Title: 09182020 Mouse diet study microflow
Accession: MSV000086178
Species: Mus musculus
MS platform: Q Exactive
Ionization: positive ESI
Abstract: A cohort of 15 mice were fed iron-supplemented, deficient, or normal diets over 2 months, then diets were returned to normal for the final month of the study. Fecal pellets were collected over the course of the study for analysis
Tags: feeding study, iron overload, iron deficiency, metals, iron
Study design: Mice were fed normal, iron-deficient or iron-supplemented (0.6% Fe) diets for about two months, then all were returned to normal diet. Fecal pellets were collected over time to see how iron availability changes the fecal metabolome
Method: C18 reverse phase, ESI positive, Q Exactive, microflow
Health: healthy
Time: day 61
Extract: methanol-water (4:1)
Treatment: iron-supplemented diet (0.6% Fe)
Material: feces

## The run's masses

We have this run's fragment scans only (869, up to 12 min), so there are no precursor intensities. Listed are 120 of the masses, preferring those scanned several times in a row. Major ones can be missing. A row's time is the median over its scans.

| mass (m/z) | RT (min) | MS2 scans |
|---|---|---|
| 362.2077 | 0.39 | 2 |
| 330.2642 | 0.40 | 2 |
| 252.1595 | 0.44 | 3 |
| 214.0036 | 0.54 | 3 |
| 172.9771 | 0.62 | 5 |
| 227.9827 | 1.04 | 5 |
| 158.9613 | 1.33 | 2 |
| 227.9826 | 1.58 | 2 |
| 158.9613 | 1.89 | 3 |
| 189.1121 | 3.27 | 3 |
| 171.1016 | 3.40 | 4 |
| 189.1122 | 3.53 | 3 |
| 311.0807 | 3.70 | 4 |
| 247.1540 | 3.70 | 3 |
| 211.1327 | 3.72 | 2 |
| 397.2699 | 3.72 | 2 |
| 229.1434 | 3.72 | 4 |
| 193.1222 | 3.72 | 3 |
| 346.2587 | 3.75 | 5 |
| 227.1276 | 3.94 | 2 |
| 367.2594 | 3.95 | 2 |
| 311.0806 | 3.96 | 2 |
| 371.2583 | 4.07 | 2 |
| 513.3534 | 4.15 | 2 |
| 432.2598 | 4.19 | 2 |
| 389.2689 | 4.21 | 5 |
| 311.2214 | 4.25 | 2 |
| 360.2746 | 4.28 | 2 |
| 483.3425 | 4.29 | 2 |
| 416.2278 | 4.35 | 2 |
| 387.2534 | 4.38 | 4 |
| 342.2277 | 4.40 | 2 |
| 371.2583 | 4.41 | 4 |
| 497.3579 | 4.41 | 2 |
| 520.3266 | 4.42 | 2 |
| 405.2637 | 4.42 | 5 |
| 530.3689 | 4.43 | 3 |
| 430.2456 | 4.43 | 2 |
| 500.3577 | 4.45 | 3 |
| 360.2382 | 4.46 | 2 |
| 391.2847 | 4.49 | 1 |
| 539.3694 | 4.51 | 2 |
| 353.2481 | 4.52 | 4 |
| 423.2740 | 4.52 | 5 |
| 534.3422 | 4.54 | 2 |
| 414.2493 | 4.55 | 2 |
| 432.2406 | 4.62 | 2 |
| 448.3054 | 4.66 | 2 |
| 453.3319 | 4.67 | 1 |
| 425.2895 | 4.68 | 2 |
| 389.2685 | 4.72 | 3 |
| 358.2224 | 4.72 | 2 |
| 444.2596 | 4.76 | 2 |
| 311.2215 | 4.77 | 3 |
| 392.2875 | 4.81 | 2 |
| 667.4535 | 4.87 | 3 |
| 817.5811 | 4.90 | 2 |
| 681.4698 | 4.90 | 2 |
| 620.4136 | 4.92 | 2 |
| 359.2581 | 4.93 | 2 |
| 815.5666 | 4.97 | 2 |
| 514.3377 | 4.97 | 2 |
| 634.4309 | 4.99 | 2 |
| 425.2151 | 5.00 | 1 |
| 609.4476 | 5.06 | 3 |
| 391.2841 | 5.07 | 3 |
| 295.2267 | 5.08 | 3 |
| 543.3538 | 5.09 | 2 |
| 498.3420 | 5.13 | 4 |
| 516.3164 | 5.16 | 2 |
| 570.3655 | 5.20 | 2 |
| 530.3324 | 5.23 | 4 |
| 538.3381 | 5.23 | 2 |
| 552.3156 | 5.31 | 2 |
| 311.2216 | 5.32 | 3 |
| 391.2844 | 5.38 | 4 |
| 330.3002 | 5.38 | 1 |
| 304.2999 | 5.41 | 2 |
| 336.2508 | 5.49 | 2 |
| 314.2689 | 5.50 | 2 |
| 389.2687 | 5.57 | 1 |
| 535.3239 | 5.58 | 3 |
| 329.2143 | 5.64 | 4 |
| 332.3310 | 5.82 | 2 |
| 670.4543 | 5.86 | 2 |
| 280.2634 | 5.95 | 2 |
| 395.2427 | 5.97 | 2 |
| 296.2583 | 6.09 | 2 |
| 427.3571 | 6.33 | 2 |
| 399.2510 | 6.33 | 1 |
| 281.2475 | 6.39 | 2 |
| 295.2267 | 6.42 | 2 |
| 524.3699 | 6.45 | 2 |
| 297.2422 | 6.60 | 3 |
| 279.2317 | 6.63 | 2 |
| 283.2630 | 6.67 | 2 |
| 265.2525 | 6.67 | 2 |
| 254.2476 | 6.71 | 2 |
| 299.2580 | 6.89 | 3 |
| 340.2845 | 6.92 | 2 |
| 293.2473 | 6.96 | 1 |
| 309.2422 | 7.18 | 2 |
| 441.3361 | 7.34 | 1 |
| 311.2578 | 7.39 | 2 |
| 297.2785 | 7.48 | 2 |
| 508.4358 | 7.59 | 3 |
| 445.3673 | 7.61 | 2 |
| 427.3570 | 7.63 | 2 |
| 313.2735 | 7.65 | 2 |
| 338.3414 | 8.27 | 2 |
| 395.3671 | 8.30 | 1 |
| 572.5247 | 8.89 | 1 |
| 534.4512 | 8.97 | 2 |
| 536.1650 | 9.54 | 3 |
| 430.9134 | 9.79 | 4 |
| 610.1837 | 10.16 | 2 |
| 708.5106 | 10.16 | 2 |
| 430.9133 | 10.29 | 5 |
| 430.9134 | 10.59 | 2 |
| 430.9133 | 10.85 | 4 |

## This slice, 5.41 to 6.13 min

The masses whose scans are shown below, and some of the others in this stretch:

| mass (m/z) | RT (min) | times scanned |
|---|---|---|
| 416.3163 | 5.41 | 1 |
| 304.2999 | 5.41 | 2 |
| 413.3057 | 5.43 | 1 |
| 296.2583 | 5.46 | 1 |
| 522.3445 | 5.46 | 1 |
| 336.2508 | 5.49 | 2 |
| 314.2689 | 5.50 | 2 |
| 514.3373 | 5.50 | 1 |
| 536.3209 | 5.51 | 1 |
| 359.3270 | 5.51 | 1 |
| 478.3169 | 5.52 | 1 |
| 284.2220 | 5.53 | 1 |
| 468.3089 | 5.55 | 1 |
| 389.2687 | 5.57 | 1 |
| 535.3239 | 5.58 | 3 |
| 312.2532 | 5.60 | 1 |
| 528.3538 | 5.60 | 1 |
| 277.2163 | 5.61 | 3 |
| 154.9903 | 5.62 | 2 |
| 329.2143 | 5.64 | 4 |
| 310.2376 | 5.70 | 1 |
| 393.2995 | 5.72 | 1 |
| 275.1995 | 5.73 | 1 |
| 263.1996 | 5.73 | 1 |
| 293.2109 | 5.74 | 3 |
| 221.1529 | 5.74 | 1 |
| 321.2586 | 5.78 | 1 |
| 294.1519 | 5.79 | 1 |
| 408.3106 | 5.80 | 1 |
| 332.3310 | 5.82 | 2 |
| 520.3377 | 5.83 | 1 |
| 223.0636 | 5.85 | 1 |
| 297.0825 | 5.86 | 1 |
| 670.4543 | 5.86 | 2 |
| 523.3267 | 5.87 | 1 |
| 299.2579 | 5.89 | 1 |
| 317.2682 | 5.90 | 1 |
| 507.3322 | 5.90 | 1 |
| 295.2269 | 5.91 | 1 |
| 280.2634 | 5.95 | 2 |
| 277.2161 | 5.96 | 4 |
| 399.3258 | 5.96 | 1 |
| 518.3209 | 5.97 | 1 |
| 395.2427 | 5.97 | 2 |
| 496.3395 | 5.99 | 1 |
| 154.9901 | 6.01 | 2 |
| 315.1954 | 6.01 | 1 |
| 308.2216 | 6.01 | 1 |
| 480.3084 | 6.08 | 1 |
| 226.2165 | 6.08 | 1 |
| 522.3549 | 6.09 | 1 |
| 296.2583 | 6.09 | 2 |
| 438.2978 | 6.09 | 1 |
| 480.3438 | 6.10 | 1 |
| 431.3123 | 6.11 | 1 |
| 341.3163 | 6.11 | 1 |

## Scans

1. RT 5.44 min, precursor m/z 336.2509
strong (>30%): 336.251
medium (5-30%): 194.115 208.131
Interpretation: Fragments: 208.131 C10H19NNaO2+, 194.115 C9H17NNaO2+. Ion C18H35NNaO3+, likely [M+Na]+ of C18H35NO3; structure open. Likely class: Carboxylic acids and derivatives.
Candidates for C18H35NO3 [M+Na]+, with the chance of each:
- N-palmitoylglycine, CCCCCCCCCCCCCCCC(=O)NCC(=O)O 0.23
- 9-(nonanoylamino)nonanoic Acid, CCCCCCCCC(=O)NCCCCCCCCC(=O)O 0.04
- other 0.73

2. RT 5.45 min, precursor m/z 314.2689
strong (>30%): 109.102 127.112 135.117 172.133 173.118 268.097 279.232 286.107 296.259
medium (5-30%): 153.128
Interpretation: Appears at about the same time as scan 1, and the two masses fit one molecule, C18H35NO3, as [M+Na]+ there and [M+H]+ here. That would make the ion C18H36NO3+.

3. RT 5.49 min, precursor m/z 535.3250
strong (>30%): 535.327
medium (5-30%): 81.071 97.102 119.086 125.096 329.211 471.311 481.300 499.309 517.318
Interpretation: The ion is C30H47O8+. This scan alone may not settle the call.

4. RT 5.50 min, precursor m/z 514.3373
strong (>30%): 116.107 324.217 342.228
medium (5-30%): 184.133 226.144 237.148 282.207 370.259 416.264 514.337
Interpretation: C27H48NO8+ fits the precursor's mass; [M+H]+ of C27H47NO8. Structure not assigned.

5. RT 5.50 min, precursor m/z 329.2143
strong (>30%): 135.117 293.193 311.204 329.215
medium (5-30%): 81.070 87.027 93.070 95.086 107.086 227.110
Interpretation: Peaks explained: 311.204 C18H31O2S+, 227.110 C12H19O2S+. Ion formula probably C18H33O3S+.

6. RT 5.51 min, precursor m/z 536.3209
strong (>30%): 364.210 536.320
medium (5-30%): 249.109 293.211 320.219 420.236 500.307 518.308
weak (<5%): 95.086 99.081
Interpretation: Comes out with scan 4, and the two masses fit one molecule, C27H47NO8, as [M+H]+ there and [M+Na]+ here. Without that clue: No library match. No formula scored well. Fragments with one fitting formula: 99.081 C6H11O+, 95.086 C7H11+.

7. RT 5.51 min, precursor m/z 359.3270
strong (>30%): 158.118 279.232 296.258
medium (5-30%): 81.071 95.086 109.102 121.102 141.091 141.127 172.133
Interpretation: Fragments: 296.258 C18H34NO2+, 172.133 C9H18NO2+, 158.118 C8H16NO2+, 141.127 C9H17O+, 109.102 C8H13+, 95.086 C7H11+. Ion formula probably C20H43N2O3+.

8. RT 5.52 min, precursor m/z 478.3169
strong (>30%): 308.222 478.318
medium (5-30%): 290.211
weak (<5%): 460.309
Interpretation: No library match. Tentative formulas, best first: C27H44NO6+, score 0.89. Under C27H44NO6+: fragments: 308.222 C18H30NO3+, 290.211 C18H28NO2+.

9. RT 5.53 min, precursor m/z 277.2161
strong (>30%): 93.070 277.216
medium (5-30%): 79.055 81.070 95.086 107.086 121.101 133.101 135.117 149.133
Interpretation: Peaks explained: 149.133 C11H17+, 107.086 C8H11+, 95.086 C7H11+, 93.070 C7H9+, 81.070 C6H9+, 79.055 C6H7+. The ion is C18H29O2+.

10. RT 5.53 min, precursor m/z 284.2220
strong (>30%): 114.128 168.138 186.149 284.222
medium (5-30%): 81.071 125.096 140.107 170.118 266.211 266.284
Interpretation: Fragments: 168.138 C10H18NO+, 114.128 C7H16N+. The ion is C16H30NO3+.

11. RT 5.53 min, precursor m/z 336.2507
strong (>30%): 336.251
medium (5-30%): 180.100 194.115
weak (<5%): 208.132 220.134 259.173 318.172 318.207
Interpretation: Ion C18H35NNaO3+, likely [M+Na]+ of C18H35NO3; structure open. Likely class: Carboxylic acids and derivatives. This scan alone may not settle the call.
Candidates for C18H35NO3 [M+Na]+, with the chance of each:
- N-palmitoylglycine, CCCCCCCCCCCCCCCC(=O)NCC(=O)O 0.17
- 9-(nonanoylamino)nonanoic Acid, CCCCCCCCC(=O)NCCCCCCCCC(=O)O 0.03
- other 0.80

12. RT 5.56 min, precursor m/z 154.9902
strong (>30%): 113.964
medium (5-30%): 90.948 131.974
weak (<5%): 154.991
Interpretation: Reads as iron adduct ion (FeC4H7N2O+).

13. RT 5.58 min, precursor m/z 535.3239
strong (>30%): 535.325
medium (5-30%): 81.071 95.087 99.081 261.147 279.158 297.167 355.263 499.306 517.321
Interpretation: Assigned product ions: 279.158 C14H24NaO4+, 81.071 C6H9+. Ion formula probably C28H48NaO8+.

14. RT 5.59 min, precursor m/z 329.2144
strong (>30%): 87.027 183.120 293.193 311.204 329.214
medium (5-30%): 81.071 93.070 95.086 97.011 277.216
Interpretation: Fragment formulas: 311.204 C18H31O2S+, 183.120 C11H19S+, 95.086 C7H11+, 93.070 C7H9+, 87.027 C4H7S+, 81.071 C6H9+. The ion is C18H33O3S+.

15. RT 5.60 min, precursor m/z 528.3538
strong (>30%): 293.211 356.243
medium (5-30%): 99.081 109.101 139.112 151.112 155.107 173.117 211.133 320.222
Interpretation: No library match. Tentative formulas, best first: C28H50NO8+, score 0.34. Fragments with one fitting formula: 173.117 C9H17O3+, 151.112 C10H15O+, 139.112 C9H15O+, 109.101 C8H13+, 99.081 C6H11O+.

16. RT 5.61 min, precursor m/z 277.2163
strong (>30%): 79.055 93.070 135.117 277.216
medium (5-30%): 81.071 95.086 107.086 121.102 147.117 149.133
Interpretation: The ion is C18H29O2+.

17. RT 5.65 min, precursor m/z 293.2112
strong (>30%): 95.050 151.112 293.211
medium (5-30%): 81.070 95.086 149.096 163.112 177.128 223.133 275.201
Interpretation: Assigned ions: 151.112 C10H15O+, 95.050 C6H7O+. The ion is C18H29O3+.

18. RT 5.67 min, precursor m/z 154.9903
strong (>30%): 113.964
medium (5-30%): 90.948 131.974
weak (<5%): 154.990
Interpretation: Reads as inorganic or metal-containing ion.

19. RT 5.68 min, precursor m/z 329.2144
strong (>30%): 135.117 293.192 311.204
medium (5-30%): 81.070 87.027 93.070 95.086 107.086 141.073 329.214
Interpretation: Fragment formulas: 311.204 C18H31O2S+, 141.073 C8H13S+, 107.086 C8H11+, 93.070 C7H9+, 87.027 C4H7S+, 81.070 C6H9+. Ion formula probably C18H33O3S+.

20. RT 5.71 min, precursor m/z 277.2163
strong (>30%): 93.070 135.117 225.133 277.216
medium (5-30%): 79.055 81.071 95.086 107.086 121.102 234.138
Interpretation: Peaks explained: 107.086 C8H11+, 95.086 C7H11+, 93.070 C7H9+, 81.071 C6H9+, 79.055 C6H7+. The ion is C18H29O2+.

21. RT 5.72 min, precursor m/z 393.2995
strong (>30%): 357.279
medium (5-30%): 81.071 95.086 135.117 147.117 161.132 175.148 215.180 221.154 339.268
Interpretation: Assigned ions: 357.279 C24H37O2+, 215.180 C16H23+. [M+H]+ of C24H40O4; probably Deoxycholic acid, CC(CCC(=O)O)C1CCC2C3CCC4CC(O)CCC4(C)C3CC(O)C12C or a near isomer. Likely class: Steroids and steroid derivatives.
Candidates for C24H40O4 [M+H]+, with the chance of each:
- Deoxycholic acid, CC(CCC(=O)O)C1CCC2C3CCC4CC(O)CCC4(C)C3CC(O)C12C 0.38
- Hyodeoxycholic acid, CC(CCC(=O)O)C1CCC2C3CC(O)C4CC(O)CCC4(C)C3CCC12C 0.11
- ChenoDeoxyCholic acid, CC(CCC(=O)O)C1CCC2C3C(O)CC4CC(O)CCC4(C)C3CCC12C 0.11
- CC(CCC(=O)O)C1CCC2C3CCC4CC(O)CCC4(C)C3C(O)CC12C 0.04
- other 0.36

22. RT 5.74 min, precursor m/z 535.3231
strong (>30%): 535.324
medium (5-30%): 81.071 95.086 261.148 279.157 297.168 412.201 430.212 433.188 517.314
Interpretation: Assigned ions: 517.314 C28H46NaO7+, 279.157 C14H24NaO4+, 81.071 C6H9+. Ion formula probably C28H48NaO8+.

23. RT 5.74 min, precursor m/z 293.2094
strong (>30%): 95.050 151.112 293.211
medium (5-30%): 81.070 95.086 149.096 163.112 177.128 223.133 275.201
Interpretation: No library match. No formula scored well. Fragments with one fitting formula: 151.112 C10H15O+, 149.096 C10H13O+, 95.086 C7H11+, 81.070 C6H9+.

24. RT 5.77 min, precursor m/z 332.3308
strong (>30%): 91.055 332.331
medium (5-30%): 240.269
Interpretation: Peaks explained: 240.269 C16H34N+, 91.055 C7H7+. Benzyl-dimethyl-tetradecylammonium, CCCCCCCCCCCCCC[N+](C)(C)Cc1ccccc1 or a close isomer (C23H42N, [M]+). Likely class: Benzene and substituted derivatives.

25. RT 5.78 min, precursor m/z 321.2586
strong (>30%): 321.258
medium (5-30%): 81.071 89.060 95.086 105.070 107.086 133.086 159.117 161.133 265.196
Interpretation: Ion formula probably C24H33+. The call may need more than this one scan.
Candidates for C24H36O2 [M+H-2H2O]+, with the chance of each:
- CC12CCC(O)CC1=CC(O)C1C2CCC2(C)C(C3=CCCC3)CCC12 0.20
- CC#CC(C)(O)C1CCC2C3CC=C4CC(O)CCC4(C)C3CCC21C 0.04
- CC12CCC(C3=CCCC3)CC1=CC(O)C1C2CCC2(C)C(O)CCC12 0.04
- other 0.72

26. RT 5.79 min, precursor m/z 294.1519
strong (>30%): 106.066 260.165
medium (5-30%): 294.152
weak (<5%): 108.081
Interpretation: Fragments: 260.165 C16H22NO2+, 108.081 C7H10N+, 106.066 C7H8N+. Ion C16H24NO2S+, likely [M+H]+ of C16H23NO2S; structure open.

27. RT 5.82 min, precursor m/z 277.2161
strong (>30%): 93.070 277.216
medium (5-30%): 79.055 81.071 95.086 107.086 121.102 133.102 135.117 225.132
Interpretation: Assigned product ions: 107.086 C8H11+, 93.070 C7H9+, 81.071 C6H9+, 79.055 C6H7+. The ion is C18H29O2+.

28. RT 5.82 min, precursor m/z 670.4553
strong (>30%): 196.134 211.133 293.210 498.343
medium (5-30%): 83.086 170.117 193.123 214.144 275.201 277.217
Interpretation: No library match. No formula scored well. Fragments with one fitting formula: 83.086 C6H11+.

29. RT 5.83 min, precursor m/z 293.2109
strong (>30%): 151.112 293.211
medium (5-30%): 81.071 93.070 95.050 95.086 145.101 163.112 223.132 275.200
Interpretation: Assigned ions: 275.200 C18H27O2+, 163.112 C11H15O+, 151.112 C10H15O+, 95.086 C7H11+, 95.050 C6H7O+, 81.071 C6H9+. The ion is C18H29O3+.

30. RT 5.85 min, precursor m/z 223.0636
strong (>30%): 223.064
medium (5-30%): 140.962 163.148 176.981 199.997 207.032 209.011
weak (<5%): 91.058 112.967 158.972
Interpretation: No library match. No formula scored well.

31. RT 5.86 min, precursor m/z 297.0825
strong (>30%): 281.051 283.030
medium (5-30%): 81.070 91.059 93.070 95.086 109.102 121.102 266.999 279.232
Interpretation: Reads as metal adduct ion. This scan alone may not settle the call.

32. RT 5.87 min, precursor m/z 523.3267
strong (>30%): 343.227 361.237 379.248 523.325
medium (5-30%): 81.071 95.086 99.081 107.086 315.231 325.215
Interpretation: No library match. No formula scored well. Fragments with one fitting formula: 107.086 C8H11+, 99.081 C6H11O+, 81.071 C6H9+.

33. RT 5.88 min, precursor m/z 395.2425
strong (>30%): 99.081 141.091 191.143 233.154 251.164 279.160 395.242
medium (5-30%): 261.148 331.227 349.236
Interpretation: Fragments: 251.164 C15H23O3+, 233.154 C15H21O2+, 141.091 C8H13O2+. The ion is C22H35O6+.
Candidates for C22H34O6 [M+H]+, with the chance of each:
- Sorghumflavin A, CCCCC(=O)C1C(=O)OC2(C)C(=O)C3COC(CCC(C)C)C(O)C3CC12 0.05
- CC(C)=CCC1(O)C(O)=C(C(=O)CCC(C)C)C(=O)C1(O)C(=O)CCC(C)C (in silico) 0.05
- CCCCCC(=O)C1=C(O)C(O)(CC=C(C)C)C(O)(C(=O)CCC(C)C)C1=O (in silico) 0.04
- other 0.86

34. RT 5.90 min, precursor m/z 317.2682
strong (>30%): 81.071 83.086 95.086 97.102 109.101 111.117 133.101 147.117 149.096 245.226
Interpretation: Assigned ions: 149.096 C10H13O+, 97.102 C7H13+, 95.086 C7H11+, 83.086 C6H11+. Ion C18H37O4+, likely [M+H]+ of C18H36O4; structure open. Likely class: Fatty Acyls.

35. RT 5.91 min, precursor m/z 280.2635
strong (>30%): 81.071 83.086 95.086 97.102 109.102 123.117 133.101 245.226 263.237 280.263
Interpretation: Assigned ions: 263.237 C18H31O+, 245.226 C18H29+, 109.102 C8H13+, 95.086 C7H11+, 83.086 C6H11+, 81.071 C6H9+. The ion is C18H34NO+. Likely class: Fatty Acyls.

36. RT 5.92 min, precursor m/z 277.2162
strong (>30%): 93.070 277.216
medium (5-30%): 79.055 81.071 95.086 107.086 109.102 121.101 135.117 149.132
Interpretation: Assigned ions: 109.102 C8H13+, 107.086 C8H11+, 95.086 C7H11+, 93.070 C7H9+, 81.071 C6H9+, 79.055 C6H7+. The ion is C18H29O2+.

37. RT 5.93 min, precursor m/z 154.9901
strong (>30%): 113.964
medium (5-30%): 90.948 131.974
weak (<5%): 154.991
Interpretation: Reads as inorganic or metal-containing ion.

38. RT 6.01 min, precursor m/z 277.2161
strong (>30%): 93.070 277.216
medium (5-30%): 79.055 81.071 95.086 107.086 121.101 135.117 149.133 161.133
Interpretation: Fragment formulas: 107.086 C8H11+, 93.070 C7H9+, 81.071 C6H9+. The ion is C18H29O2+.

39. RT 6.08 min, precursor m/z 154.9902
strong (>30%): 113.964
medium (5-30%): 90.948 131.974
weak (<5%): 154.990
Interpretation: Reads as iron adduct ion (FeC4H7N2O+).

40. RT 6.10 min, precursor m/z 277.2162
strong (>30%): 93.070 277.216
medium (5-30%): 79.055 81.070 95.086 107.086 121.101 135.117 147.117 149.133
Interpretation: Peaks explained: 107.086 C8H11+, 93.070 C7H9+, 81.070 C6H9+. The ion is C18H29O2+. May be an in-source fragment.

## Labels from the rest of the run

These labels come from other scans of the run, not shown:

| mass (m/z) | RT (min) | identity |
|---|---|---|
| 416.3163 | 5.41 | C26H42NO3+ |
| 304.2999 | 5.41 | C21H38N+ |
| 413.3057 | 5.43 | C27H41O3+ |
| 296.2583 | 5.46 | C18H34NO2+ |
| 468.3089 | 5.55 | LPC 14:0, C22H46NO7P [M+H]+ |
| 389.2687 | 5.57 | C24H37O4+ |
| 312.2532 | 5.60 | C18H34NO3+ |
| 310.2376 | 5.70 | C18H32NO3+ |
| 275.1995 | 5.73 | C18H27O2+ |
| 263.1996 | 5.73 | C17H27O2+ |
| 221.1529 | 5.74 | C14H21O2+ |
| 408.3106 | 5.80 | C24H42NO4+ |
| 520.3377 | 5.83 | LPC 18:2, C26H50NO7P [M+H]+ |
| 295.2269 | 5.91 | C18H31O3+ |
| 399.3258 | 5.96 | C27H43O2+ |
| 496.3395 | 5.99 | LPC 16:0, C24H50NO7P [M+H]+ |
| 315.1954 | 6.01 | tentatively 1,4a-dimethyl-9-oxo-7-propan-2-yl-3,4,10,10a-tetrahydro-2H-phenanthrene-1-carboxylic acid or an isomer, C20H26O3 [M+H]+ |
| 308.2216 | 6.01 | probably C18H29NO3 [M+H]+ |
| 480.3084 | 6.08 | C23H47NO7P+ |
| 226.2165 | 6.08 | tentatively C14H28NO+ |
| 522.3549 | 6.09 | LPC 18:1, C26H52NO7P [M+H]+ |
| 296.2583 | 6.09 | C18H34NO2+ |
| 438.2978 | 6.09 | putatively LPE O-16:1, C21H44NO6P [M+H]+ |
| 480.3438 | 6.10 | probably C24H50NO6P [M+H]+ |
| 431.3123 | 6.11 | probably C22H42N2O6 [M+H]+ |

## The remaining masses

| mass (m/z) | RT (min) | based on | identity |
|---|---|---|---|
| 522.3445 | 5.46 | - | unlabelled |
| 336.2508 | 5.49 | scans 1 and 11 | probably C18H35NO3 [M+Na]+ |
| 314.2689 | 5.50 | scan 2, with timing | probably [M+H]+ of the molecule that gives 336.2508 (C18H35NO3) |
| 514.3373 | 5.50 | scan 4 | probably C27H47NO8 [M+H]+ |
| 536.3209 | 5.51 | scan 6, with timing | probably [M+Na]+ of the molecule that gives 514.3373 (C27H47NO8) |
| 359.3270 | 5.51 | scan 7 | tentatively C20H43N2O3+ |
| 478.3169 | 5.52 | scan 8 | unlabelled |
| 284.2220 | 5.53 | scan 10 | C16H30NO3+ |
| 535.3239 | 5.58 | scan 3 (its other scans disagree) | probably C30H47O8+ |
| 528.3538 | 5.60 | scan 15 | unlabelled |
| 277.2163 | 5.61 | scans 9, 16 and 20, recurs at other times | C18H29O2+ (perhaps background, or a peak's tail) |
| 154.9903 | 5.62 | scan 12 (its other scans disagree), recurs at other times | probably an iron adduct ion (perhaps background, or a peak's tail) |
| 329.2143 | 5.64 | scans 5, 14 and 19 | tentatively C18H33O3S+ |
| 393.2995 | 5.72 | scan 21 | likely Deoxycholic acid or an isomer, C24H40O4 [M+H]+ |
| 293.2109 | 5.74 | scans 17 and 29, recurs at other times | C18H29O3+ (perhaps background, or a peak's tail) |
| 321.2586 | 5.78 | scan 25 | tentatively C24H33+ |
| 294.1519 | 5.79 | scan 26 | probably C16H23NO2S [M+H]+ |
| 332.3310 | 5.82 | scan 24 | Benzyl-dimethyl-tetradecylammonium or an isomer, C23H42N [M]+, usually a lab contaminant |
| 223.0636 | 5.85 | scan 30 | unlabelled |
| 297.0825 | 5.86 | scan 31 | probably a metal adduct ion |
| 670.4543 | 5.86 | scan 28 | unlabelled |
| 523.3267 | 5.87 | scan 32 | unlabelled |
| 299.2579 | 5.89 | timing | probably [M+H-H2O]+ of the molecule that gives 317.2682 (C18H36O4) |
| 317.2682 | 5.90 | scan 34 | probably C18H36O4 [M+H]+ |
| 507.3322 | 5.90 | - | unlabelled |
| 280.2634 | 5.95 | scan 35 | C18H34NO+ |
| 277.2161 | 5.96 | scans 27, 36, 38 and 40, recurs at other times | C18H29O2+ (perhaps background, or a peak's tail) |
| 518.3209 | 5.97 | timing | probably [M+Na]+ of the molecule that gives 496.3395 (LPC 16:0) |
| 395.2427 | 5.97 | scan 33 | C22H35O6+ |
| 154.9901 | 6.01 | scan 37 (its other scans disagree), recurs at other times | probably an inorganic or metal-containing ion (perhaps background, or a peak's tail) |
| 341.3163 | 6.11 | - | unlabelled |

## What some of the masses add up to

- At 5.49 min, 2 masses probably come from one molecule, C18H35NO3: 336.2508 [M+Na]+ and 314.2689 [M+H]+.
- At 5.50 min, 2 masses probably come from one molecule, C27H47NO8: 514.3373 [M+H]+ and 536.3209 [M+Na]+.
- At 5.90 min, 2 masses probably come from one molecule, C18H36O4: 317.2682 [M+H]+ and 299.2579 [M+H-H2O]+.
- At 5.99 min, 2 masses probably come from one molecule, LPC 16:0 (C24H50NO7P): 496.3395 [M+H]+ and 518.3209 [M+Na]+.